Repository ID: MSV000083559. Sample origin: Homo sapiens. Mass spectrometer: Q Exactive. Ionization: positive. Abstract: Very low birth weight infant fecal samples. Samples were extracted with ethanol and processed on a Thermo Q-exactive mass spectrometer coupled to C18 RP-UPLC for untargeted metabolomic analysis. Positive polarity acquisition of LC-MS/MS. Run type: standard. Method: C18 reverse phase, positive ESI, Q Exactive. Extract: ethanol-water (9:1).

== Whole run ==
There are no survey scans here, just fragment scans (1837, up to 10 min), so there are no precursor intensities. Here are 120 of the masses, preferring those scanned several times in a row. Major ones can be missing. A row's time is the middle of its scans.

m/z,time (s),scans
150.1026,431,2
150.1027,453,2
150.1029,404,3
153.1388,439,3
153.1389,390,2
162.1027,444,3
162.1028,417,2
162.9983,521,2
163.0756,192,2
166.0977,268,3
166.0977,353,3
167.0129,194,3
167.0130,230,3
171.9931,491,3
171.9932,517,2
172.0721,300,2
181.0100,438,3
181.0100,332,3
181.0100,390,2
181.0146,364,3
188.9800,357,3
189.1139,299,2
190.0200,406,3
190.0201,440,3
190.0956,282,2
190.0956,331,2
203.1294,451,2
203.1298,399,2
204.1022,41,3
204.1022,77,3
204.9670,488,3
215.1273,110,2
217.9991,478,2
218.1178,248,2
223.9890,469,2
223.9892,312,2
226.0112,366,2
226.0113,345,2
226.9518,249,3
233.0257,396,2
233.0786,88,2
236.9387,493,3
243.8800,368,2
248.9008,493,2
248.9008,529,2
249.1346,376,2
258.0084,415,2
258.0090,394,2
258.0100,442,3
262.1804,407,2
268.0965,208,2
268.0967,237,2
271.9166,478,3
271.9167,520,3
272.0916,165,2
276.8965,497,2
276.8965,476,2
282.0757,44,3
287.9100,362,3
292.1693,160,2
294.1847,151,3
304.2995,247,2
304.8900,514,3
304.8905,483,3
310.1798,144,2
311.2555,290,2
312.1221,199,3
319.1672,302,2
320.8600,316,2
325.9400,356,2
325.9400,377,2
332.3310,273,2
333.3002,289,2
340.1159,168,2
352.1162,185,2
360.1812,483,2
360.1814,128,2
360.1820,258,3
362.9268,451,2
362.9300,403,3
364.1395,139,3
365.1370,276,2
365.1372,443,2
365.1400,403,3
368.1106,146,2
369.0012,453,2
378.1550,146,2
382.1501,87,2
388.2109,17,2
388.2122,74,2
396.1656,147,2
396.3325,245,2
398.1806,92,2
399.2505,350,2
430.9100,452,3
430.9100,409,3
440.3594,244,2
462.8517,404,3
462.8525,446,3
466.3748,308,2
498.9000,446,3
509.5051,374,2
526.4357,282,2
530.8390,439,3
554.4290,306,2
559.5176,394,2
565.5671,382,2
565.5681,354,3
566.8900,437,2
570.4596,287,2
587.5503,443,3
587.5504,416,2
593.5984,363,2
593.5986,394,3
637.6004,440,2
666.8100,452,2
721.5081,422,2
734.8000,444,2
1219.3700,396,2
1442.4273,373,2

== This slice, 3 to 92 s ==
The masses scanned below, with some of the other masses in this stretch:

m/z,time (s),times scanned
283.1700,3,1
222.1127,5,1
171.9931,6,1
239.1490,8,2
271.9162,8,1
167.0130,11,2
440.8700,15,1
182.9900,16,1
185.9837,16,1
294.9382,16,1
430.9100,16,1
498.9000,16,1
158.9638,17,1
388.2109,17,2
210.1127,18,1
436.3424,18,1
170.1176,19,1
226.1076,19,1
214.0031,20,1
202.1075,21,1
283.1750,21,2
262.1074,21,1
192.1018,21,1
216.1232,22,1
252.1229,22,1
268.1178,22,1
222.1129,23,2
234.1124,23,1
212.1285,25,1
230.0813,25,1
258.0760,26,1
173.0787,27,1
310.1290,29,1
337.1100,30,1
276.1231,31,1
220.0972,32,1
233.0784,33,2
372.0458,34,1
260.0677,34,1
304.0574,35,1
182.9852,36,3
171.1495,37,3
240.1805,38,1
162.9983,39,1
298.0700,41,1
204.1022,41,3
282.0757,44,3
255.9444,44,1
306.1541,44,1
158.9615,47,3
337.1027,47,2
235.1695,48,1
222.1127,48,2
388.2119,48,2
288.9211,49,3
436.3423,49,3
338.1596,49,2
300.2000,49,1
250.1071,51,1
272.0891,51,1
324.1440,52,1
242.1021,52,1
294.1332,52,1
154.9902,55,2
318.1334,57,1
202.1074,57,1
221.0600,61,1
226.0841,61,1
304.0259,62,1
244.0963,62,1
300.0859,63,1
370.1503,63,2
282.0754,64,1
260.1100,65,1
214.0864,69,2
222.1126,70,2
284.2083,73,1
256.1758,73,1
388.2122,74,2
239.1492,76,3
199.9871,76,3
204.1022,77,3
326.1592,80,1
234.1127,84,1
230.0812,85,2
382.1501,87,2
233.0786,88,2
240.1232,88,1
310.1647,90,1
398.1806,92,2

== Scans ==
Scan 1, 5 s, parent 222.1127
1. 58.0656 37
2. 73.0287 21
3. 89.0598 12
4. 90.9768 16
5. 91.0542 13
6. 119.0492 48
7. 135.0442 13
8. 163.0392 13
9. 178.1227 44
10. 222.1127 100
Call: Composition C12H16NO3+; not identified further. Estimated probability 1.00.
Peak assignments:
  58.0656 C3H8N+ (loss of C9H8O3)
  73.0287 C3H5O2+ (loss of C9H11NO)
  91.0542 C7H7+ (loss of C5H9NO3)
  119.0492 C8H7O+ (loss of C4H9NO2)
  135.0442 C8H7O2+ (loss of C4H9NO)
  163.0392 C9H7O3+ (loss of C3H9N)
  178.1227 C11H16NO+ (loss of CO2)
  222.1127 C12H16NO3+ (precursor)
Chance of each structure for C12H16NO3 [M]+:
  0.09 C[N+](C)(C)CC(=O)c1ccc(C(=O)O)cc1 (in silico)
  0.07 C[N+](C)(C)C(C(=O)O)C(=O)c1ccccc1 (in silico)
  0.84 none of these

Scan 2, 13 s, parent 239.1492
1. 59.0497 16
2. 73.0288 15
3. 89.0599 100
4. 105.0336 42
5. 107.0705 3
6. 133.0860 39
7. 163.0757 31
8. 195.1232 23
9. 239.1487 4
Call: Composition C10H23O6+; not identified further. Estimated probability 1.00. Likely class: Organooxygen compounds. May be an in-source fragment.
Peak assignments:
  59.0497 C3H7O+ (loss of C7H16O5)
  73.0288 C3H5O2+
  89.0599 C4H9O2+ (loss of C6H14O4)
  105.0336 C7H5O+
  133.0860 C6H13O3+ (loss of C4H10O3)
  195.1232 C8H19O5+ (loss of C2H4O)
  239.1487 C10H23O6+ (precursor)

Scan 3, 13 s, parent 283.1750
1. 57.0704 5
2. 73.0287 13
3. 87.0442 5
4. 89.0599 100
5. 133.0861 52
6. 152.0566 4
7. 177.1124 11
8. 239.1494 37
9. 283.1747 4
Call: Putatively Hexaethylene glycol (C12H26O7, [M+H]+): OCCOCCOCCOCCOCCOCCO.
Peak assignments:
  87.0442 C4H7O2+
  89.0599 C4H9O2+ (loss of C8H18O5)
  133.0861 C6H13O3+ (loss of C6H14O4)
  177.1124 C8H17O4+ (loss of C4H10O3)
  239.1494 C10H23O6+ (loss of C2H4O)
  283.1747 C12H27O7+ (precursor)

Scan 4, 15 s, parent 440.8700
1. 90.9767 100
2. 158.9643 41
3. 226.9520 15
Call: Reads as inorganic or metal-containing ion. Estimated probability 0.80.

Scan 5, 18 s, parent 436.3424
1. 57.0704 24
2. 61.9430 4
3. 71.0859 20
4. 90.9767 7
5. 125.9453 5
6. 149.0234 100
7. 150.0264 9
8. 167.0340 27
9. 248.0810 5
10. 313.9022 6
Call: Ion C26H46NO4+, likely [M+NH4]+ of C26H42O4; structure open. Estimated probability 0.90. Likely class: Benzene and substituted derivatives.
Peak assignments:
  57.0704 C4H9+
  71.0859 C5H11+
  149.0234 C8H5O3+
  167.0340 C8H7O4+
Chance of each structure for C26H42O4 [M+NH4]+:
  0.11 Dinonyl phthalate, CCCCCCCCCOC(=O)c1ccccc1C(=O)OCCCCCCCCC
  0.05 Octyl decyl phthalate, CCCCCCCCCCOC(=O)c1ccccc1C(=O)OCCCCCCCC
  0.04 1-O-heptyl 2-O-undecyl benzene-1,2-dicarboxylate, CCCCCCCCCCCOC(=O)c1ccccc1C(=O)OCCCCCCC
  0.03 bis(2-ethylheptyl) benzene-1,2-dicarboxylate, CCCCCC(CC)COC(=O)c1ccccc1C(=O)OCC(CC)CCCCC
  0.77 none of these

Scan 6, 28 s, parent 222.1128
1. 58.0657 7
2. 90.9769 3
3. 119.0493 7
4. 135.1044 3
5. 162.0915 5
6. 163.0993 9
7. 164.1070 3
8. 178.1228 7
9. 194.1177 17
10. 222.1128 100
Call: Composition C12H16NO3+; not identified further. Estimated probability 0.97.
Peak assignments:
  58.0657 C3H8N+ (loss of C9H8O3)
  119.0493 C8H7O+ (loss of C4H9NO2)
  135.1044 C9H13N+•
  162.0915 C10H12NO+ (loss of C2H4O2)
  163.0993 C10H13NO+•
  164.1070 C10H14NO+ (loss of C2H2O2)
  178.1228 C11H16NO+ (loss of CO2)
  194.1177 C11H16NO2+ (loss of CO)
  222.1128 C12H16NO3+ (precursor)

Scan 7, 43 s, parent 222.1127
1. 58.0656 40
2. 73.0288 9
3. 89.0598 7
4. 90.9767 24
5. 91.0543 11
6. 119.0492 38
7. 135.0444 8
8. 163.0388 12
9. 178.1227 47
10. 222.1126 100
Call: Composition C12H16NO3+; not identified further. Estimated probability 1.00.
Peak assignments:
  58.0656 C3H8N+ (loss of C9H8O3)
  73.0288 C3H5O2+ (loss of C9H11NO)
  91.0543 C7H7+ (loss of C5H9NO3)
  119.0492 C8H7O+ (loss of C4H9NO2)
  135.0444 C8H7O2+ (loss of C4H9NO)
  163.0388 C9H7O3+ (loss of C3H9N)
  178.1227 C11H16NO+ (loss of CO2)
  222.1126 C12H16NO3+ (precursor)
Chance of each structure for C12H16NO3 [M]+:
  0.09 C[N+](C)(C)CC(=O)c1ccc(C(=O)O)cc1 (in silico)
  0.07 C[N+](C)(C)C(C(=O)O)C(=O)c1ccccc1 (in silico)
  0.84 none of these

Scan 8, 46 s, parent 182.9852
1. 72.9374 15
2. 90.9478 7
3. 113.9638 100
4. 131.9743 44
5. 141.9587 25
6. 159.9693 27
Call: Reads as inorganic or metal-containing ion. Estimated probability 0.80.

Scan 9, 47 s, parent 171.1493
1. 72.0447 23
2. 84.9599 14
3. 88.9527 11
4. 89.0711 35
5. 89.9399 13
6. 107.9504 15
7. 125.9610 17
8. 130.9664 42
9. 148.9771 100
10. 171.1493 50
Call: Best ion formula, uncertain: C9H19N2O+. Much of the strong signal is not assigned to this ion.

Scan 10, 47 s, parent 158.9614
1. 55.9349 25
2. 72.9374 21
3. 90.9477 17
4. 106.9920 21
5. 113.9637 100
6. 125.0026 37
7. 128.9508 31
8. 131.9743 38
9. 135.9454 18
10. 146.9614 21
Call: Reads as salt cluster ion. Estimated probability 0.80.

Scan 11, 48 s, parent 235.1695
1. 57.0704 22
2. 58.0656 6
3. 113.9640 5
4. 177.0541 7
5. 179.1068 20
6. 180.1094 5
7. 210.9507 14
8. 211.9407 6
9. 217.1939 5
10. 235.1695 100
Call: [M+H]+ of C15H22O2; a weak lead is 3,5-Ditert-butyl-4-hydroxybenzaldehyde, CC(C)(C)c1cc(C=O)cc(C(C)(C)C)c1O or something close to it.

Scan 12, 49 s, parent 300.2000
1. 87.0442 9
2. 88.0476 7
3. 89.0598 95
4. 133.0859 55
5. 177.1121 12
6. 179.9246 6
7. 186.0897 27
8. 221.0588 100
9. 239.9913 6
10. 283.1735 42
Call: Composition C12H30NO7+; not identified further. Estimated probability 1.00. Likely class: Organooxygen compounds.
Peak assignments:
  87.0442 C4H7O2+
  89.0598 C4H9O2+
  133.0859 C6H13O3+
  283.1735 C12H27O7+ (loss of NH3)

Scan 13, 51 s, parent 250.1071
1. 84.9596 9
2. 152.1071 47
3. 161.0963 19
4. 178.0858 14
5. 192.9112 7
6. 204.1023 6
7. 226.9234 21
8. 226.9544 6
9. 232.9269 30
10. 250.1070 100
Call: Composition C13H16NO4+; not identified further. This scan alone may not settle the call.

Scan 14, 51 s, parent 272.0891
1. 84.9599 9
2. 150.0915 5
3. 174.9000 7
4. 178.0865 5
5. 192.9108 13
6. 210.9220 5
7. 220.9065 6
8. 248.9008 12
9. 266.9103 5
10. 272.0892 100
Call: Reads as inorganic or metal-containing ion. Estimated probability 0.80.

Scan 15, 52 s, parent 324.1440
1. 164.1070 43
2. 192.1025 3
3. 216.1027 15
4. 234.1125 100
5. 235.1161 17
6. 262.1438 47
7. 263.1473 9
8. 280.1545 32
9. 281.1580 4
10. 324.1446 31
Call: Best ion formula, uncertain: C16H22NO6+. Estimated probability 0.63.
Peak assignments:
  164.1070 C10H14NO+ (loss of C6H8O5)
  216.1027 C13H14NO2+ (loss of C3H8O4)
  234.1125 C13H16NO3+ (loss of C3H6O3)
  262.1438 C15H20NO3+ (loss of CH2O3)
  280.1545 C15H22NO4+ (loss of CO2)
  324.1446 C16H22NO6+ (precursor)

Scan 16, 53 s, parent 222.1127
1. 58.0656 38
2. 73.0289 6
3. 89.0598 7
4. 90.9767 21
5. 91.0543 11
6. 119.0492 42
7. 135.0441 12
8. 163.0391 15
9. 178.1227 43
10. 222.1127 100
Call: Composition C12H16NO3+; not identified further. Estimated probability 1.00.
Peak assignments:
  58.0656 C3H8N+ (loss of C9H8O3)
  73.0289 C3H5O2+ (loss of C9H11NO)
  91.0543 C7H7+ (loss of C5H9NO3)
  119.0492 C8H7O+ (loss of C4H9NO2)
  135.0441 C8H7O2+ (loss of C4H9NO)
  163.0391 C9H7O3+ (loss of C3H9N)
  178.1227 C11H16NO+ (loss of CO2)
  222.1127 C12H16NO3+ (precursor)
Chance of each structure for C12H16NO3 [M]+:
  0.09 C[N+](C)(C)CC(=O)c1ccc(C(=O)O)cc1 (in silico)
  0.07 C[N+](C)(C)C(C(=O)O)C(=O)c1ccccc1 (in silico)
  0.84 none of these

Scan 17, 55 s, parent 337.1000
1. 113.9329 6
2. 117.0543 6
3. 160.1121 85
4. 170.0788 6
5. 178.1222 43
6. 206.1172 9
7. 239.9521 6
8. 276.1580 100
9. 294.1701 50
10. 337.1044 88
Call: Low-mass fragments fit 117.0543 C5H9O3+.

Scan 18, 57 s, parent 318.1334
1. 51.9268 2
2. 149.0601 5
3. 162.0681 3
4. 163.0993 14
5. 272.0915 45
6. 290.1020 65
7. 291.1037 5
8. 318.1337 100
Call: Ion C17H20NO5+, likely [M+H]+ of C17H19NO5; structure open. Estimated probability 0.86.
Peak assignments:
  149.0601 C9H9O2+ (loss of C8H11NO3)
  163.0993 C10H13NO+•
  272.0915 C15H14NO4+ (loss of C2H6O)
  290.1020 C15H16NO5+ (loss of C2H4)
  318.1337 C17H20NO5+ (precursor)

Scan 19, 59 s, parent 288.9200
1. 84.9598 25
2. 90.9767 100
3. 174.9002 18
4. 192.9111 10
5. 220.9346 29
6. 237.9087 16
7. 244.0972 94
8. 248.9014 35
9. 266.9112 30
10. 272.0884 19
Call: Reads as inorganic or metal-containing ion. Estimated probability 0.80.

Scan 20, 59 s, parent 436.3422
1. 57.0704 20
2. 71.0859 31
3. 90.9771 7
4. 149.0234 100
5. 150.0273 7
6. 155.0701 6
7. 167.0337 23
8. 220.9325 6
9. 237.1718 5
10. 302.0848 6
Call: Ion C26H46NO4+, likely [M+NH4]+ of C26H42O4; structure open. Estimated probability 0.90. Likely class: Benzene and substituted derivatives.
Peak assignments:
  57.0704 C4H9+
  71.0859 C5H11+
  149.0234 C8H5O3+
  155.0701 C8H11O3+
  167.0337 C8H7O4+
Chance of each structure for C26H42O4 [M+NH4]+:
  0.11 Dinonyl phthalate, CCCCCCCCCOC(=O)c1ccccc1C(=O)OCCCCCCCCC
  0.05 Octyl decyl phthalate, CCCCCCCCCCOC(=O)c1ccccc1C(=O)OCCCCCCCC
  0.04 1-O-heptyl 2-O-undecyl benzene-1,2-dicarboxylate, CCCCCCCCCCCOC(=O)c1ccccc1C(=O)OCCCCCCC
  0.03 bis(2-ethylheptyl) benzene-1,2-dicarboxylate, CCCCCC(CC)COC(=O)c1ccccc1C(=O)OCC(CC)CCCCC
  0.77 none of these

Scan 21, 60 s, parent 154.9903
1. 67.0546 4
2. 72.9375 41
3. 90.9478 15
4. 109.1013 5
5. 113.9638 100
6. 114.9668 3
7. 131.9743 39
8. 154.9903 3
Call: Reads as inorganic or metal-containing ion. Estimated probability 0.80.

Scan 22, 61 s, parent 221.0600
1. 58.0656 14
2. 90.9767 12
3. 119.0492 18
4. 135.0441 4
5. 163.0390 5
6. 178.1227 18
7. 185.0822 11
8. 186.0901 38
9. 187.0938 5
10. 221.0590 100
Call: Composition C10H10ClN4+; not identified further. This scan alone may not settle the call.

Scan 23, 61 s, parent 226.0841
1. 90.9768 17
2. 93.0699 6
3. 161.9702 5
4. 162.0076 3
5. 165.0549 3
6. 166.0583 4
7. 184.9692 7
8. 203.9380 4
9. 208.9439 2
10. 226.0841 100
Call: Composition C12H13NNaO2+; not identified further. Another ion of the same compound would help confirm this.

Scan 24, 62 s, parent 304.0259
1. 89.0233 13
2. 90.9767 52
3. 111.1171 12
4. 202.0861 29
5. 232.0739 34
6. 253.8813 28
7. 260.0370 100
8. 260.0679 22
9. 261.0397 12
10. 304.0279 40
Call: Losses from the precursor: CO2 to 260.0370. Low-mass fragments fit 89.0233 C3H5O3+.

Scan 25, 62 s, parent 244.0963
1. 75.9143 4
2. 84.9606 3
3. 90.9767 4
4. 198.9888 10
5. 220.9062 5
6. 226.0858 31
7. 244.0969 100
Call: Ion C14H14NO3+, likely [M+H]+ of C14H13NO3; structure open. Estimated probability 0.74.
Peak assignments:
  226.0858 C14H12NO2+ (loss of H2O)
  244.0969 C14H14NO3+ (precursor)

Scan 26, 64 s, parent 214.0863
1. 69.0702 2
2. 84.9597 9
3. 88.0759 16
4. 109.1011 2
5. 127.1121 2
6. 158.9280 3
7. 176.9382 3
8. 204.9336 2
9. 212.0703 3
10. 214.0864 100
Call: Low-mass fragments fit 88.0759 C4H10NO+.

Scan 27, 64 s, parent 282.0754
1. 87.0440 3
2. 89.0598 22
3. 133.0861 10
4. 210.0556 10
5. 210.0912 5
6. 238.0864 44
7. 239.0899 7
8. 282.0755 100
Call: Best ion formula, uncertain: C16H12NO4+. Estimated probability 0.63.
Peak assignments:
  210.0556 C13H8NO2+ (loss of C3H4O2)
  210.0912 C14H12NO+ (loss of C2O3)
  238.0864 C15H12NO2+ (loss of CO2)
  282.0755 C16H12NO4+ (precursor)

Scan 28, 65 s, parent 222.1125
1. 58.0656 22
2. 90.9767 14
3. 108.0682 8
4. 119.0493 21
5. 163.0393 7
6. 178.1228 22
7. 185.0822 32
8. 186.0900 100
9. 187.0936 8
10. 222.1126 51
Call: Best ion formula, uncertain: C12H16NO3+.

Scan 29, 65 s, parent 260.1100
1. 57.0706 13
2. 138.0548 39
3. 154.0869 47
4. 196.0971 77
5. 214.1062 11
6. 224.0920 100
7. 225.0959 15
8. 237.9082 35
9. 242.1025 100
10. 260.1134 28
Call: Low-mass fragments fit 57.0706 C4H9+.

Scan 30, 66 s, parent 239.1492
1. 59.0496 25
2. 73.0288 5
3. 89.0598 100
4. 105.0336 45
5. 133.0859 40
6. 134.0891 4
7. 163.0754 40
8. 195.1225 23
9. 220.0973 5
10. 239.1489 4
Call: [M+H]+ of C10H22O6; probably pentaethylene glycol, OCCOCCOCCOCCOCCO or a near isomer. Estimated probability 0.73.
Peak assignments:
  59.0496 C3H7O+ (loss of C7H16O5)
  73.0288 C3H5O2+
  89.0598 C4H9O2+ (loss of C6H14O4)
  105.0336 C7H5O+
  133.0859 C6H13O3+ (loss of C4H10O3)
  195.1225 C8H19O5+ (loss of C2H4O)
  239.1489 C10H23O6+ (precursor)
Chance of each structure for C10H22O6 [M+H]+:
  0.45 pentaethylene glycol, OCCOCCOCCOCCOCCO
  0.55 none of these

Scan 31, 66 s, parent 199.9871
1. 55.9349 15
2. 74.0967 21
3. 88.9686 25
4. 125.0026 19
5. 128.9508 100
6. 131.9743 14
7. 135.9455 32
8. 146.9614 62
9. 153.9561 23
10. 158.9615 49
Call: Reads as inorganic or metal-containing ion. Estimated probability 0.80.

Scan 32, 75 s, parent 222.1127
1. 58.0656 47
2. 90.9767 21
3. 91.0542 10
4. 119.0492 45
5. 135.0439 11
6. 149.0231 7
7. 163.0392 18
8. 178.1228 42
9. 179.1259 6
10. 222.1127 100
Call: Composition C12H16NO3+; not identified further. Estimated probability 1.00.
Peak assignments:
  58.0656 C3H8N+ (loss of C9H8O3)
  91.0542 C7H7+ (loss of C5H9NO3)
  119.0492 C8H7O+ (loss of C4H9NO2)
  135.0439 C8H7O2+ (loss of C4H9NO)
  149.0231 C8H5O3+ (loss of C4H11N)
  163.0392 C9H7O3+ (loss of C3H9N)
  178.1228 C11H16NO+ (loss of CO2)
  222.1127 C12H16NO3+ (precursor)
Chance of each structure for C12H16NO3 [M]+:
  0.09 C[N+](C)(C)CC(=O)c1ccc(C(=O)O)cc1 (in silico)
  0.07 C[N+](C)(C)C(C(=O)O)C(=O)c1ccccc1 (in silico)
  0.84 none of these

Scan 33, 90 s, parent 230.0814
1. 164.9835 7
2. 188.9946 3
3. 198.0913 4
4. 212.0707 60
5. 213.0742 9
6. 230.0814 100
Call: Ion C13H12NO3+, likely [M+H]+ of C13H11NO3; structure open. Estimated probability 0.71.
Peak assignments:
  212.0707 C13H10NO2+ (loss of H2O)
  230.0814 C13H12NO3+ (precursor)

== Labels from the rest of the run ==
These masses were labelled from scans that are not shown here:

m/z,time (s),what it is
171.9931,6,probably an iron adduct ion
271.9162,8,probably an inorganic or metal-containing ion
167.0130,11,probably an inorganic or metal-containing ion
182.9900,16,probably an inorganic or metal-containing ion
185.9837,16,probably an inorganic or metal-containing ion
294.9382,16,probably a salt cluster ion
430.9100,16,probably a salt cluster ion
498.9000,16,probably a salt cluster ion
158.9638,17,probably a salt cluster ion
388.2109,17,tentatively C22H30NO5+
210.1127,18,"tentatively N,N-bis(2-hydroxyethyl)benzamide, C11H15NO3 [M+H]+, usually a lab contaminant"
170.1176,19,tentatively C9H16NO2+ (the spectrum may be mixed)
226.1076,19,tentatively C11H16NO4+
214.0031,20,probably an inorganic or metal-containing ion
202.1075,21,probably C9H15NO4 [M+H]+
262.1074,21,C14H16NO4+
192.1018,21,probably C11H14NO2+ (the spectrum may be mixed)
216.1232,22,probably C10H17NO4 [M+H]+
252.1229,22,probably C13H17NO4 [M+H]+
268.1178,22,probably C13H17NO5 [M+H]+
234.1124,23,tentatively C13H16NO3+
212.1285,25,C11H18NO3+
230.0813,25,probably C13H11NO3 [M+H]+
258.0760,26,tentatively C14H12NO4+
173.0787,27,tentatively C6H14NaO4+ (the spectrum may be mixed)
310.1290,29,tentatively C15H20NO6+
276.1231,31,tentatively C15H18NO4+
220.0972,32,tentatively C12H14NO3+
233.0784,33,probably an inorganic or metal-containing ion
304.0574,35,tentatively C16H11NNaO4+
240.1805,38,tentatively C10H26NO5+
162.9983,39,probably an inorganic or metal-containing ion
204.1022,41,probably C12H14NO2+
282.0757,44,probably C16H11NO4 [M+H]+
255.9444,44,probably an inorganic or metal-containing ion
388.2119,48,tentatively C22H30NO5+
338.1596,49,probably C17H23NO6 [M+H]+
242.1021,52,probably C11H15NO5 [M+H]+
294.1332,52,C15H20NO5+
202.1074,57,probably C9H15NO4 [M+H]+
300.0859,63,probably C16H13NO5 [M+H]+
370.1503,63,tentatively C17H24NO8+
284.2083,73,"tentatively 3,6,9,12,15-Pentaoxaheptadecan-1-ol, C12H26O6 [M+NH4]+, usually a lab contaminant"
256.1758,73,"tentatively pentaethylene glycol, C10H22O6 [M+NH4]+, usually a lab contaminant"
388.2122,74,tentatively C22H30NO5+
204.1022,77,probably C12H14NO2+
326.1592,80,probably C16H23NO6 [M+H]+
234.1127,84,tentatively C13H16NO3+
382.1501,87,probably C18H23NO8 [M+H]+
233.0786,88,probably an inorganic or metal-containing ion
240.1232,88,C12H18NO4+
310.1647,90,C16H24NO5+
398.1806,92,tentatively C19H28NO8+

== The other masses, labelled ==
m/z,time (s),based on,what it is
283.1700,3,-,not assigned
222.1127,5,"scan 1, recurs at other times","C12H16NO3+ (perhaps background, or a peak's tail)"
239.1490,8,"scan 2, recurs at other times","C10H23O6+ (perhaps background, or a peak's tail)"
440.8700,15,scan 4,probably an inorganic or metal-containing ion
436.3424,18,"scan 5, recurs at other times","probably C26H42O4 [M+NH4]+ (perhaps background, or a peak's tail)"
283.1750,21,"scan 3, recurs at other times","putatively Hexaethylene glycol, C12H26O7 [M+H]+, usually a lab contaminant (perhaps background, or a peak's tail)"
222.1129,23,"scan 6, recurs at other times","C12H16NO3+ (perhaps background, or a peak's tail)"
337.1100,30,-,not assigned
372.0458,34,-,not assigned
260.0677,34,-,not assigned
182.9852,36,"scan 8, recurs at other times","probably an inorganic or metal-containing ion (perhaps background, or a peak's tail)"
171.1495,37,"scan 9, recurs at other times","tentatively C9H19N2O+ (the spectrum may be mixed) (perhaps background, or a peak's tail)"
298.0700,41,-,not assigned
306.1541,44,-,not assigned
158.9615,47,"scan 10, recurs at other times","probably a salt cluster ion (perhaps background, or a peak's tail)"
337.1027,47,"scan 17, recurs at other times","not assigned (perhaps background, or a peak's tail)"
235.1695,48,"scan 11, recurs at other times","tentatively 3,5-Ditert-butyl-4-hydroxybenzaldehyde or an isomer, C15H22O2 [M+H]+, usually a lab contaminant (perhaps background, or a peak's tail)"
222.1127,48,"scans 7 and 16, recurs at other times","C12H16NO3+ (perhaps background, or a peak's tail)"
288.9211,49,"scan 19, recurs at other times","probably an inorganic or metal-containing ion (perhaps background, or a peak's tail)"
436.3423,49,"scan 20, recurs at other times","probably C26H42O4 [M+NH4]+ (perhaps background, or a peak's tail)"
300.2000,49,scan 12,C12H30NO7+
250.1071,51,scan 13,probably C13H16NO4+
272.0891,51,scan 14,probably an inorganic or metal-containing ion
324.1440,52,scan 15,tentatively C16H22NO6+
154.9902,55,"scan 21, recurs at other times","probably an inorganic or metal-containing ion (perhaps background, or a peak's tail)"
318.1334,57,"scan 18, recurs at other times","probably C17H19NO5 [M+H]+ (perhaps background, or a peak's tail)"
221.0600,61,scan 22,probably C10H10ClN4+
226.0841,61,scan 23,probably C12H13NNaO2+
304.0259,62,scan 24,not assigned
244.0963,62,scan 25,probably C14H13NO3 [M+H]+
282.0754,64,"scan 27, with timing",probably [M+H-H2O]+ of the molecule that gives 300.0859 (C16H13NO5)
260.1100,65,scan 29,not assigned
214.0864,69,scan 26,not assigned
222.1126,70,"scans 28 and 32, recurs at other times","tentatively C12H16NO3+ (perhaps background, or a peak's tail)"
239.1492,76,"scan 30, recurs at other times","likely pentaethylene glycol or an isomer, C10H22O6 [M+H]+, usually a lab contaminant (perhaps background, or a peak's tail)"
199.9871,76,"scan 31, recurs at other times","probably an inorganic or metal-containing ion (perhaps background, or a peak's tail)"
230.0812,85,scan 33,probably C13H11NO3 [M+H]+

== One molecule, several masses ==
- At 63 s, 2 masses probably come from one molecule, C16H13NO5: 300.0859 [M+H]+ and 282.0754 [M+H-H2O]+.